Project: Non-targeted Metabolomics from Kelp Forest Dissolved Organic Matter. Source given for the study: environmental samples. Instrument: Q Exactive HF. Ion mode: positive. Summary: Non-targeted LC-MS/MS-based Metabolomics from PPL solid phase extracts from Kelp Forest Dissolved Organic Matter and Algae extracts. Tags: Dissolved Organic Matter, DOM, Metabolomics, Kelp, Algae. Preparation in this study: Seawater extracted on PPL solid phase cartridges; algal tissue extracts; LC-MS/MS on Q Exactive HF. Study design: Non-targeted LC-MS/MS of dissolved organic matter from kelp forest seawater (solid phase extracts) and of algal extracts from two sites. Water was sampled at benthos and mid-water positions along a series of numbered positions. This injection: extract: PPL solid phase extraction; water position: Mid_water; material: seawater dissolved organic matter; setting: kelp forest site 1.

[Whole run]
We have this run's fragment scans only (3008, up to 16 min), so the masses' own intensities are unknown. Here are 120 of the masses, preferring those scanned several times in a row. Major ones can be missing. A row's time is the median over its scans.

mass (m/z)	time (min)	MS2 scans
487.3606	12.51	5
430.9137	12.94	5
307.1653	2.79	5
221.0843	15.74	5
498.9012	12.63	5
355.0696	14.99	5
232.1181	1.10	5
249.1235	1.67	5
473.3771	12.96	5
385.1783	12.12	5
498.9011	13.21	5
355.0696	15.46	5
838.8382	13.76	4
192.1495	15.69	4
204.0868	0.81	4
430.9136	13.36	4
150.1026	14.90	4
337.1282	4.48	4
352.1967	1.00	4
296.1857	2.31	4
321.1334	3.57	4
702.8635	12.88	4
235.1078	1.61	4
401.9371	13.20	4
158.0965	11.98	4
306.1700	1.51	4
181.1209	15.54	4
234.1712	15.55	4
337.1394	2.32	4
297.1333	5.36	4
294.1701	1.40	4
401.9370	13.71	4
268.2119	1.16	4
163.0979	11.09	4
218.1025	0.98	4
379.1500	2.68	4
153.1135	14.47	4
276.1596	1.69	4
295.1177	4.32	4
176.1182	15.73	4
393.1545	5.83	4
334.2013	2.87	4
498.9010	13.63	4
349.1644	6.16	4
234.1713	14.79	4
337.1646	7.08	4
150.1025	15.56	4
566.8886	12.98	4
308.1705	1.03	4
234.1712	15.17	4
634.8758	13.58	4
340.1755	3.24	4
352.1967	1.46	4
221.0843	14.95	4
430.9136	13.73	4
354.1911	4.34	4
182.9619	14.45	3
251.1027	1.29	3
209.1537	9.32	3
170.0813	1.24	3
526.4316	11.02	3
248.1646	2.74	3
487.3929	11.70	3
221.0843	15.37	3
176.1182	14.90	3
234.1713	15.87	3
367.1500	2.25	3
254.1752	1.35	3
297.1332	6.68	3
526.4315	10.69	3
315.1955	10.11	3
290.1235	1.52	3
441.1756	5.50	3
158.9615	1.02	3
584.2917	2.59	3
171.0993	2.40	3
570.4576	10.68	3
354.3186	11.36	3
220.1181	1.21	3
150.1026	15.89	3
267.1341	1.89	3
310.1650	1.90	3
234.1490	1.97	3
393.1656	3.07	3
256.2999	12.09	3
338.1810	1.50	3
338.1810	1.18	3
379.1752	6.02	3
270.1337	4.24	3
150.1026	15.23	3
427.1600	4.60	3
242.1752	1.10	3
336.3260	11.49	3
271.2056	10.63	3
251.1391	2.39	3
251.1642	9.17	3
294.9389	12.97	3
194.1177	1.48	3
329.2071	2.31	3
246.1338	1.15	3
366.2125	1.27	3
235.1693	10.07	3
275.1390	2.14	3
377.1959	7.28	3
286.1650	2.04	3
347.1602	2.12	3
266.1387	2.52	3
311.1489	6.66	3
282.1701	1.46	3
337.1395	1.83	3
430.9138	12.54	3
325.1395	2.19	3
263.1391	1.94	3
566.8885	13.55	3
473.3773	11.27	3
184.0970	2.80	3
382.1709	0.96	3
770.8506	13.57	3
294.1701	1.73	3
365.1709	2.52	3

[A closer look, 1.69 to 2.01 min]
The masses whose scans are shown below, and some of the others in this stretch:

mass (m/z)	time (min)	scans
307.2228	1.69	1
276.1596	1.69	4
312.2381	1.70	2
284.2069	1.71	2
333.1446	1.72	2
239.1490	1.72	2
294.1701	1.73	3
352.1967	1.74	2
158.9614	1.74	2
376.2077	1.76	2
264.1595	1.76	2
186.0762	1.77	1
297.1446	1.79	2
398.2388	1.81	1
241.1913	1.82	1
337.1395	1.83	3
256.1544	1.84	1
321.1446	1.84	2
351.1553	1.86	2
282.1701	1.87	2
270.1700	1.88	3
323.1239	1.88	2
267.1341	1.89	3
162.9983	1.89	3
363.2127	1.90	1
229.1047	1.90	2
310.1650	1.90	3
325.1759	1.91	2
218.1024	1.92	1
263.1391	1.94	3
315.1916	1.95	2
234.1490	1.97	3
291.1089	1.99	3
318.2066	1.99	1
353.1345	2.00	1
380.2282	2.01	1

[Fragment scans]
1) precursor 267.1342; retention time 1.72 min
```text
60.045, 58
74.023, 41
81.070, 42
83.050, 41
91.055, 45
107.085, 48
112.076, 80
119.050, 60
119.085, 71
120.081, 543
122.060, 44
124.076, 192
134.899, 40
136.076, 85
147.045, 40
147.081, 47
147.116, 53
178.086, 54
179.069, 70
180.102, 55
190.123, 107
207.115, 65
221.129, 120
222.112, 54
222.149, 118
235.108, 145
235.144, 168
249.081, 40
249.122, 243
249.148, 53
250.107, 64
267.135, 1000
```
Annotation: Likely formula C13H18N2O4 ([M+H]+, ion C13H19N2O4+). (p = 0.82). Class: Carboxylic acids and derivatives.
Peak assignments: 60.045: C2H6NO+; 74.023: C2H4NO2+; 81.070: C6H9+; 83.050: C5H7O+; 91.055: C7H7+; 107.085: C8H11+; 112.076: C6H10NO+; 119.050: C8H7O+; 119.085: C9H11+; 120.081: C8H10N+; 122.060: C7H8NO+; 124.076: C7H10NO+; 136.076: C8H10NO+; 147.045: C9H7O2+; 147.081: C10H11O+; 147.116: C11H15+; 178.086: C10H12NO2+ (C3H7NO2 lost); 180.102: C10H14NO2+ (C3H5NO2 lost); 190.123: C12H16NO+ (CH3NO3 lost); 221.129: C12H17N2O2+ (CH2O2 lost); 222.112: C12H16NO3+ (CH3NO lost); 235.108: C12H15N2O3+ (CH4O lost); 250.107: C13H16NO4+ (NH3 lost); 267.135: C13H19N2O4+ precursor

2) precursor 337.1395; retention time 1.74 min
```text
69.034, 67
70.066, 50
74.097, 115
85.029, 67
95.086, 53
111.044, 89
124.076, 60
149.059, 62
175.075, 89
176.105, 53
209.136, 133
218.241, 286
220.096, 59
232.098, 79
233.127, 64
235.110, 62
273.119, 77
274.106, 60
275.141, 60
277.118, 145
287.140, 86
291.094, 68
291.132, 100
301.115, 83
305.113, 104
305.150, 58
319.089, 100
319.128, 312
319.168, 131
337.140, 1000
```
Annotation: Tentative composition C16H21N2O6+.

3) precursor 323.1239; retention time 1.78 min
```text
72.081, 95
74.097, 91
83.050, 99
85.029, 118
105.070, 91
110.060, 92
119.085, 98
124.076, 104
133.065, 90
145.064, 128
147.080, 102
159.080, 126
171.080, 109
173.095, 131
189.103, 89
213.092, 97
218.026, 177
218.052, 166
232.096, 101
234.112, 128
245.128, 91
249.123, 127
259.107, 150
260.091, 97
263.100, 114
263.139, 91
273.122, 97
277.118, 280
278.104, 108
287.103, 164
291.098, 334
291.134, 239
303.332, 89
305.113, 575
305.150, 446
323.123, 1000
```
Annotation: Likely formula C15H18N2O6 ([M+H]+, ion C15H19N2O6+). (p = 0.81).
Peak assignments: 72.081: C4H10N+; 74.097: C4H12N+; 83.050: C5H7O+; 85.029: C4H5O2+; 105.070: C8H9+; 110.060: C6H8NO+; 119.085: C9H11+; 124.076: C7H10NO+; 133.065: C9H9O+; 145.064: C10H9O+; 147.080: C10H11O+; 159.080: C11H11O+; 173.095: C12H13O+; 189.103: C11H13N2O+; 213.092: C14H13O2+; 234.112: C13H16NO3+ (C2H3NO3 lost); 245.128: C14H17N2O2+ (CH2O4 lost); 249.123: C13H17N2O3+ (C2H2O3 lost); 259.107: C14H15N2O3+ (CH2O2 + H2O lost); 260.091: C14H14NO4+ (CH5NO2 lost); 287.103: C15H15N2O4+ (2 H2O lost); 291.098: C14H15N2O5+ (CH4O lost); 323.123: C15H19N2O6+ precursor

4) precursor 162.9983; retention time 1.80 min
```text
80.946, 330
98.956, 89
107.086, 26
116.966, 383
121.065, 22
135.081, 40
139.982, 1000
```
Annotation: Likely inorganic or metal-containing ion. (p = 0.80)

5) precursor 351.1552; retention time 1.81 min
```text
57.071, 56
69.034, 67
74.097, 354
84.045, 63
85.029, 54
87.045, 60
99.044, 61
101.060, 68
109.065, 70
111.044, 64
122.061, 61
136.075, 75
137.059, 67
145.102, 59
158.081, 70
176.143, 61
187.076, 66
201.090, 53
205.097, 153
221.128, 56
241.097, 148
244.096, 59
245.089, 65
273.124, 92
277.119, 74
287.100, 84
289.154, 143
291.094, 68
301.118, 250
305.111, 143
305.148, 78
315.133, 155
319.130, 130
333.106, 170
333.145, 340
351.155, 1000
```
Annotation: Likely formula C17H22N2O6 ([M+H]+, ion C17H23N2O6+). This scan alone may not settle the call. (p = 0.74).
Peak assignments: 57.071: C4H9+; 69.034: C4H5O+; 74.097: C4H12N+; 84.045: C4H6NO+; 85.029: C4H5O2+; 87.045: C4H7O2+; 99.044: C5H7O2+; 101.060: C5H9O2+; 109.065: C7H9O+; 111.044: C6H7O2+; 122.061: C7H8NO+; 136.075: C8H10NO+; 145.102: C11H13+; 158.081: C7H12NO3+; 176.143: C12H18N+; 187.076: C12H11O2+; 201.090: C13H13O2+; 205.097: C11H13N2O2+; 273.124: C15H17N2O3+ (C2H6O3 lost); 277.119: C14H17N2O4+ (C3H6O2 lost); 301.118: C16H17N2O4+; 319.130: C16H19N2O5+ (CH4O lost); 333.145: C17H21N2O5+ (H2O lost); 351.155: C17H23N2O6+ precursor

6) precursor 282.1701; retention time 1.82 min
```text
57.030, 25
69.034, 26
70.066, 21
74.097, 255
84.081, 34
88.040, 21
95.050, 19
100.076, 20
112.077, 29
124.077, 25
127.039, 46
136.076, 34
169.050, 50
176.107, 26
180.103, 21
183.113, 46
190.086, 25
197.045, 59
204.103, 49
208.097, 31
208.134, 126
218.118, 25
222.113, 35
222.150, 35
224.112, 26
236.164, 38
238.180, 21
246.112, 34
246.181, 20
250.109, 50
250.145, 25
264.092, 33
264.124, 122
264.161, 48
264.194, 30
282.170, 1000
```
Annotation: Likely formula C15H23NO4 ([M+H]+, ion C15H24NO4+). (p = 0.71).
Peak assignments: 69.034: C4H5O+; 70.066: C4H8N+; 74.097: C4H12N+; 84.081: C5H10N+; 88.040: C3H6NO2+; 95.050: C6H7O+; 100.076: C5H10NO+; 112.077: C6H10NO+; 124.077: C7H10NO+; 127.039: C6H7O3+; 136.076: C8H10NO+; 169.050: C8H9O4+; 176.107: C11H14NO+; 180.103: C10H14NO2+; 204.103: C12H14NO2+; 208.097: C11H14NO3+ (C4H10O lost); 208.134: C12H18NO2+ (C3H6O2 lost); 218.118: C13H16NO2+; 222.113: C12H16NO3+ (C3H8O lost); 222.150: C13H20NO2+ (C2H4O2 lost); 236.164: C14H22NO2+ (CH2O2 lost); 238.180: C14H24NO2+ (CO2 lost); 282.170: C15H24NO4+ precursor

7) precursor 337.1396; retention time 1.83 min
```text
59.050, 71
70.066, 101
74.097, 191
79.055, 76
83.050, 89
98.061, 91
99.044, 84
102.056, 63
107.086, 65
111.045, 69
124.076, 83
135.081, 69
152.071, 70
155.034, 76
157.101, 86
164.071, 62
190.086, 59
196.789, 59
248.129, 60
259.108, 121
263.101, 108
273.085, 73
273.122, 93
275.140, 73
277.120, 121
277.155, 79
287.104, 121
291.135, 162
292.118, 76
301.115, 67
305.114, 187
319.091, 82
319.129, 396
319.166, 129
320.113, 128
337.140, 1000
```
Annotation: Composition C16H21N2O6+; not identified further. (p = 0.90).
Peak assignments: 59.050: C3H7O+; 70.066: C4H8N+; 74.097: C4H12N+; 79.055: C6H7+; 83.050: C5H7O+; 98.061: C5H8NO+; 99.044: C5H7O2+; 102.056: C4H8NO2+; 107.086: C8H11+; 111.045: C6H7O2+; 124.076: C7H10NO+; 135.081: C9H11O+; 152.071: C8H10NO2+; 155.034: C7H7O4+; 157.101: C12H13+; 164.071: C9H10NO2+; 248.129: C14H18NO3+ (C2H3NO3 lost); 259.108: C14H15N2O3+ (C2H6O3 lost); 273.122: C12H19NO6+•; 275.140: C15H19N2O3+ (CH2O3 lost); 277.120: C14H17N2O4+ (C2H4O2 lost); 287.104: C15H15N2O4+; 291.135: C15H19N2O4+ (CH2O2 lost); 292.118: C15H18NO5+ (CH3NO lost); 305.114: C15H17N2O5+ (CH4O lost); 319.129: C16H19N2O5+ (H2O lost); 320.113: C16H18NO6+ (NH3 lost); 337.140: C16H21N2O6+ precursor
Ranked candidates for C16H20N2O6 [M+H]+: Pyriferine C, COc1ccc(C)c(C(=O)C2(C)N=C(O)CCC(N)C(=O)O2)c1O 7%; Disuccinimidyl suberate, O=C(CCCCCCC(=O)N1C(=O)CCC1=O)N1C(=O)CCC1=O 3%; other 90%

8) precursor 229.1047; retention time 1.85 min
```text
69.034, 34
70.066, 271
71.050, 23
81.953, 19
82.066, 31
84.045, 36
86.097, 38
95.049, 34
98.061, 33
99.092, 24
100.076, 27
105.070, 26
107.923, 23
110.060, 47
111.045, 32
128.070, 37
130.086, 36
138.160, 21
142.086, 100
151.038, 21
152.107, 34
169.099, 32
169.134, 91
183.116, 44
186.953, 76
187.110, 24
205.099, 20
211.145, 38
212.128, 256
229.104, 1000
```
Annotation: By mass alone: 152.107 C9H14NO+, 110.060 C6H8NO+, 105.070 C8H9+, 100.076 C5H10NO+, 99.092 C5H11N2+, 86.097 C5H12N+, 84.045 C4H6NO+, 82.066 C5H8N+, 71.050 C4H7O+.

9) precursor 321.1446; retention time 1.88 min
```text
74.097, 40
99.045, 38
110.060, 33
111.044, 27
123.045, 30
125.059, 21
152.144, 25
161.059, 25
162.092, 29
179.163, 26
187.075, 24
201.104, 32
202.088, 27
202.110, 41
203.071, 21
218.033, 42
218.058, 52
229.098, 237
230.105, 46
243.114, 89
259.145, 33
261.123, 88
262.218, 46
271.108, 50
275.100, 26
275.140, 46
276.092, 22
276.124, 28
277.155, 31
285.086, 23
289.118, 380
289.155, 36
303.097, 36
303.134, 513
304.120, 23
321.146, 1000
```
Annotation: Composition C16H21N2O5+; not identified further. (p = 0.99).
Peak assignments: 74.097: C4H12N+; 99.045: C5H7O2+; 110.060: C6H8NO+; 111.044: C6H7O2+; 123.045: C7H7O2+; 125.059: C7H9O2+; 152.144: C10H18N+; 161.059: C10H9O2+; 162.092: C10H12NO+; 187.075: C12H11O2+; 203.071: C12H11O3+; 218.058: C12H10O4+•; 229.098: C13H13N2O2+ (C3H8O3 lost); 243.114: C14H15N2O2+ (C2H6O3 lost); 259.145: C15H19N2O2+ (CH2O3 lost); 261.123: C14H17N2O3+ (C2H4O2 lost); 271.108: C15H15N2O3+; 275.140: C15H19N2O3+ (CH2O2 lost); 276.124: C15H18NO4+ (CH3NO lost); 277.155: C15H21N2O3+ (CO2 lost); 289.118: C15H17N2O4+ (CH4O lost); 303.134: C16H19N2O4+ (H2O lost); 321.146: C16H21N2O5+ precursor

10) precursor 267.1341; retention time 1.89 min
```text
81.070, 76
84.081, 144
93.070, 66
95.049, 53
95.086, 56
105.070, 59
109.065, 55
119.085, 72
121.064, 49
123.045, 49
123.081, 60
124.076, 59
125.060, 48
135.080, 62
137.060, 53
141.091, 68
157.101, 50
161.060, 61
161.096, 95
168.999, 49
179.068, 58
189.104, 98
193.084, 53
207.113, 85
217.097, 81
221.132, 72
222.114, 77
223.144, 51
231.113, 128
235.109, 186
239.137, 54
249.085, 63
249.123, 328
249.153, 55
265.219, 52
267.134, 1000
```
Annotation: Likely formula C13H18N2O4 ([M+H]+, ion C13H19N2O4+). (p = 0.79).
Peak assignments: 81.070: C6H9+; 84.081: C5H10N+; 93.070: C7H9+; 95.049: C6H7O+; 95.086: C7H11+; 105.070: C8H9+; 109.065: C7H9O+; 119.085: C9H11+; 121.064: C8H9O+; 123.045: C7H7O2+; 123.081: C8H11O+; 124.076: C7H10NO+; 125.060: C7H9O2+; 135.080: C9H11O+; 137.060: C8H9O2+; 141.091: C8H13O2+; 157.101: C12H13+; 161.060: C10H9O2+; 161.096: C11H13O+; 207.113: C11H15N2O2+ (C2H4O2 lost); 217.097: C12H13N2O2+; 223.144: C12H19N2O2+ (CO2 lost); 231.113: C13H15N2O2+ (2 H2O lost); 235.109: C12H15N2O3+ (CH4O lost); 249.123: C13H17N2O3+ (H2O lost); 267.134: C13H19N2O4+ precursor
Ranked candidates for C13H18N2O4 [M+H]+: COc1cc(OC)nc(C2CCCCC2C(=O)O)n1 38%; Atransfusarin, COC(=O)CNC(=O)c1ccc(CCC(C)O)cn1 4%; other 58%

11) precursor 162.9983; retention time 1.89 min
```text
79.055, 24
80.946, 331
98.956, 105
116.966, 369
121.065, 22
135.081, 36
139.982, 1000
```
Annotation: Likely inorganic or metal-containing ion. (p = 0.80)

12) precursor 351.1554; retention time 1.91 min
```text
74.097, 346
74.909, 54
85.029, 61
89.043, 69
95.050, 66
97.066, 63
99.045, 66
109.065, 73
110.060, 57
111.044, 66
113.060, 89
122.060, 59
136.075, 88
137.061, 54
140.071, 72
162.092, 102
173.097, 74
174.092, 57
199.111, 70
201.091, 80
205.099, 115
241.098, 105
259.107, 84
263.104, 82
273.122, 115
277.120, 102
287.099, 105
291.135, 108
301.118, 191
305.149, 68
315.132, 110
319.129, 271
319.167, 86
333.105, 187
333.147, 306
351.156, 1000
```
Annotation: Likely formula C17H22N2O6 ([M+H]+, ion C17H23N2O6+). (p = 0.81).
Peak assignments: 74.097: C4H12N+; 85.029: C4H5O2+; 95.050: C6H7O+; 97.066: C6H9O+; 99.045: C5H7O2+; 109.065: C7H9O+; 110.060: C6H8NO+; 111.044: C6H7O2+; 113.060: C6H9O2+; 122.060: C7H8NO+; 136.075: C8H10NO+; 137.061: C8H9O2+; 140.071: C7H10NO2+; 162.092: C10H12NO+; 173.097: C12H13O+; 174.092: C11H12NO+; 199.111: C14H15O+; 201.091: C13H13O2+; 241.098: C14H13N2O2+; 259.107: C14H15N2O3+ (C3H8O3 lost); 263.104: C13H15N2O4+ (C4H8O2 lost); 291.135: C15H19N2O4+ (C2H4O2 lost); 301.118: C16H17N2O4+; 319.129: C16H19N2O5+ (CH4O lost); 351.156: C17H23N2O6+ precursor

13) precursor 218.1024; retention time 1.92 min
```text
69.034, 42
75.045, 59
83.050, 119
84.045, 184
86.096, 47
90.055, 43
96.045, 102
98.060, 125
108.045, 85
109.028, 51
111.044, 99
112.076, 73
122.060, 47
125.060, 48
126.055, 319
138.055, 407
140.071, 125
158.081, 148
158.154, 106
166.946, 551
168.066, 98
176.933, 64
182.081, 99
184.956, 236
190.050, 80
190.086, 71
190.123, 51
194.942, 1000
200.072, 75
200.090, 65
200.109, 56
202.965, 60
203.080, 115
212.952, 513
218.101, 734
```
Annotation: Composition C9H16NO5+; not identified further.

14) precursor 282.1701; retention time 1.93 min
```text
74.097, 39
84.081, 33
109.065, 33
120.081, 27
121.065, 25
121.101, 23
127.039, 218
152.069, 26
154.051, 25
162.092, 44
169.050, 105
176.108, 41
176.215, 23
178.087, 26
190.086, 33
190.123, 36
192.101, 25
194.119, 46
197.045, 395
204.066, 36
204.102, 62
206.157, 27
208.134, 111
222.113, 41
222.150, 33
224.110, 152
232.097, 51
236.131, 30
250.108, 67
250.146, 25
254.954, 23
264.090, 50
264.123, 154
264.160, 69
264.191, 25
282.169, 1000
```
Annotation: Tentative composition C15H24NO4+. This scan alone may not settle the call.

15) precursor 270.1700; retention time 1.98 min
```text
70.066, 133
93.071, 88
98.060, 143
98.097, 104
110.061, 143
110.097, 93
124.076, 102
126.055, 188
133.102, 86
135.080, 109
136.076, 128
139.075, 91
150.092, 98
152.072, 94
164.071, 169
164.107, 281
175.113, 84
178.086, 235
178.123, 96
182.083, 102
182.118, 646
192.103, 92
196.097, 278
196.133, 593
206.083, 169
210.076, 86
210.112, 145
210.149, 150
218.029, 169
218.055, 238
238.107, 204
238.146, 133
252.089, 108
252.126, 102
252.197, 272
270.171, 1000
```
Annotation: Tentative composition C14H24NO4+. (p = 0.81).
Peak assignments: 70.066: C4H8N+; 98.060: C5H8NO+; 98.097: C6H12N+; 110.061: C6H8NO+; 110.097: C7H12N+; 124.076: C7H10NO+; 126.055: C6H8NO2+; 133.102: C10H13+; 135.080: C9H11O+; 136.076: C8H10NO+; 139.075: C8H11O2+; 150.092: C9H12NO+; 152.072: C8H10NO2+; 164.107: C10H14NO+; 175.113: C12H15O+; 178.123: C11H16NO+ (C3H8O3 lost); 182.118: C10H16NO2+ (C4H8O2 lost); 192.103: C11H14NO2+; 196.097: C10H14NO3+ (C4H10O lost); 196.133: C11H18NO2+ (C3H6O2 lost); 210.112: C11H16NO3+ (C3H8O lost); 210.149: C12H20NO2+ (C2H4O2 lost); 270.171: C14H24NO4+ precursor

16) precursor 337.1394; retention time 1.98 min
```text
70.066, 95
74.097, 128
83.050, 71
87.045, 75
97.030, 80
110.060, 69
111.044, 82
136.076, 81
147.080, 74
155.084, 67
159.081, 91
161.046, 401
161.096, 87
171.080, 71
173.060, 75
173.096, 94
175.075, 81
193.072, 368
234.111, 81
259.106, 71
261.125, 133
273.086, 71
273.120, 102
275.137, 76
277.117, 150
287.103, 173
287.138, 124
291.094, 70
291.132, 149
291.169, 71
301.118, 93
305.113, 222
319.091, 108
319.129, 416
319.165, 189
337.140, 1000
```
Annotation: Likely formula C16H20N2O6 ([M+H]+, ion C16H21N2O6+). This scan alone may not settle the call. (p = 0.74).
Peak assignments: 70.066: C4H8N+; 74.097: C4H12N+; 83.050: C5H7O+; 87.045: C4H7O2+; 110.060: C6H8NO+; 111.044: C6H7O2+; 136.076: C8H10NO+; 147.080: C10H11O+; 159.081: C11H11O+; 161.096: C11H13O+; 171.080: C12H11O+; 173.060: C11H9O2+; 173.096: C12H13O+; 175.075: C11H11O2+; 193.072: C7H13O6+; 259.106: C11H17NO6+•; 287.103: C15H15N2O4+; 301.118: C16H17N2O4+ (2 H2O lost); 305.113: C15H17N2O5+ (CH4O lost); 319.129: C16H19N2O5+ (H2O lost); 337.140: C16H21N2O6+ precursor

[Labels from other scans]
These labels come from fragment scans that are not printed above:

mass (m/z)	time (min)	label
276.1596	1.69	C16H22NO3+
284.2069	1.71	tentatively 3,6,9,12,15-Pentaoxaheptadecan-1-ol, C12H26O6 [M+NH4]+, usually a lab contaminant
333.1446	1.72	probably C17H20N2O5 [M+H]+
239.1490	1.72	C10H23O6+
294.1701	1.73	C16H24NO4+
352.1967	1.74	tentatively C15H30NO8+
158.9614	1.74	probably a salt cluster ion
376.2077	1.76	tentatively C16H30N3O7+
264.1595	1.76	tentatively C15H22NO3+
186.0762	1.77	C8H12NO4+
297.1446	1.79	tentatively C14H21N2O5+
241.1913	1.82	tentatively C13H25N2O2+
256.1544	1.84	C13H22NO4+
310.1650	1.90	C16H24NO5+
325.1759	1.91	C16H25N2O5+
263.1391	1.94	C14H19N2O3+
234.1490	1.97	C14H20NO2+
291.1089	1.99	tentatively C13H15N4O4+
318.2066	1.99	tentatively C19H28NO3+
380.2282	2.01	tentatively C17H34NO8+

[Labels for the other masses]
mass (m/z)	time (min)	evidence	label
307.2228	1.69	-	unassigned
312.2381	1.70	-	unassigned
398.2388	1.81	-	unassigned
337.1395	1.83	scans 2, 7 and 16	probably C16H20N2O6 [M+H]+
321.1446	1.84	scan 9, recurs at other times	C16H21N2O5+ (perhaps background, or a peak's tail)
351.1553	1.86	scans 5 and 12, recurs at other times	probably C17H22N2O6 [M+H]+ (perhaps background, or a peak's tail)
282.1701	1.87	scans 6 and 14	probably C15H23NO4 [M+H]+
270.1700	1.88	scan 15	tentatively C14H24NO4+
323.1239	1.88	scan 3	probably C15H18N2O6 [M+H]+
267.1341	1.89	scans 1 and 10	probably C13H18N2O4 [M+H]+
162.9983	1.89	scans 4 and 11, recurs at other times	probably an inorganic or metal-containing ion (perhaps background, or a peak's tail)
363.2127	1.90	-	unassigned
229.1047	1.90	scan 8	unassigned
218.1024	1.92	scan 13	probably C9H16NO5+
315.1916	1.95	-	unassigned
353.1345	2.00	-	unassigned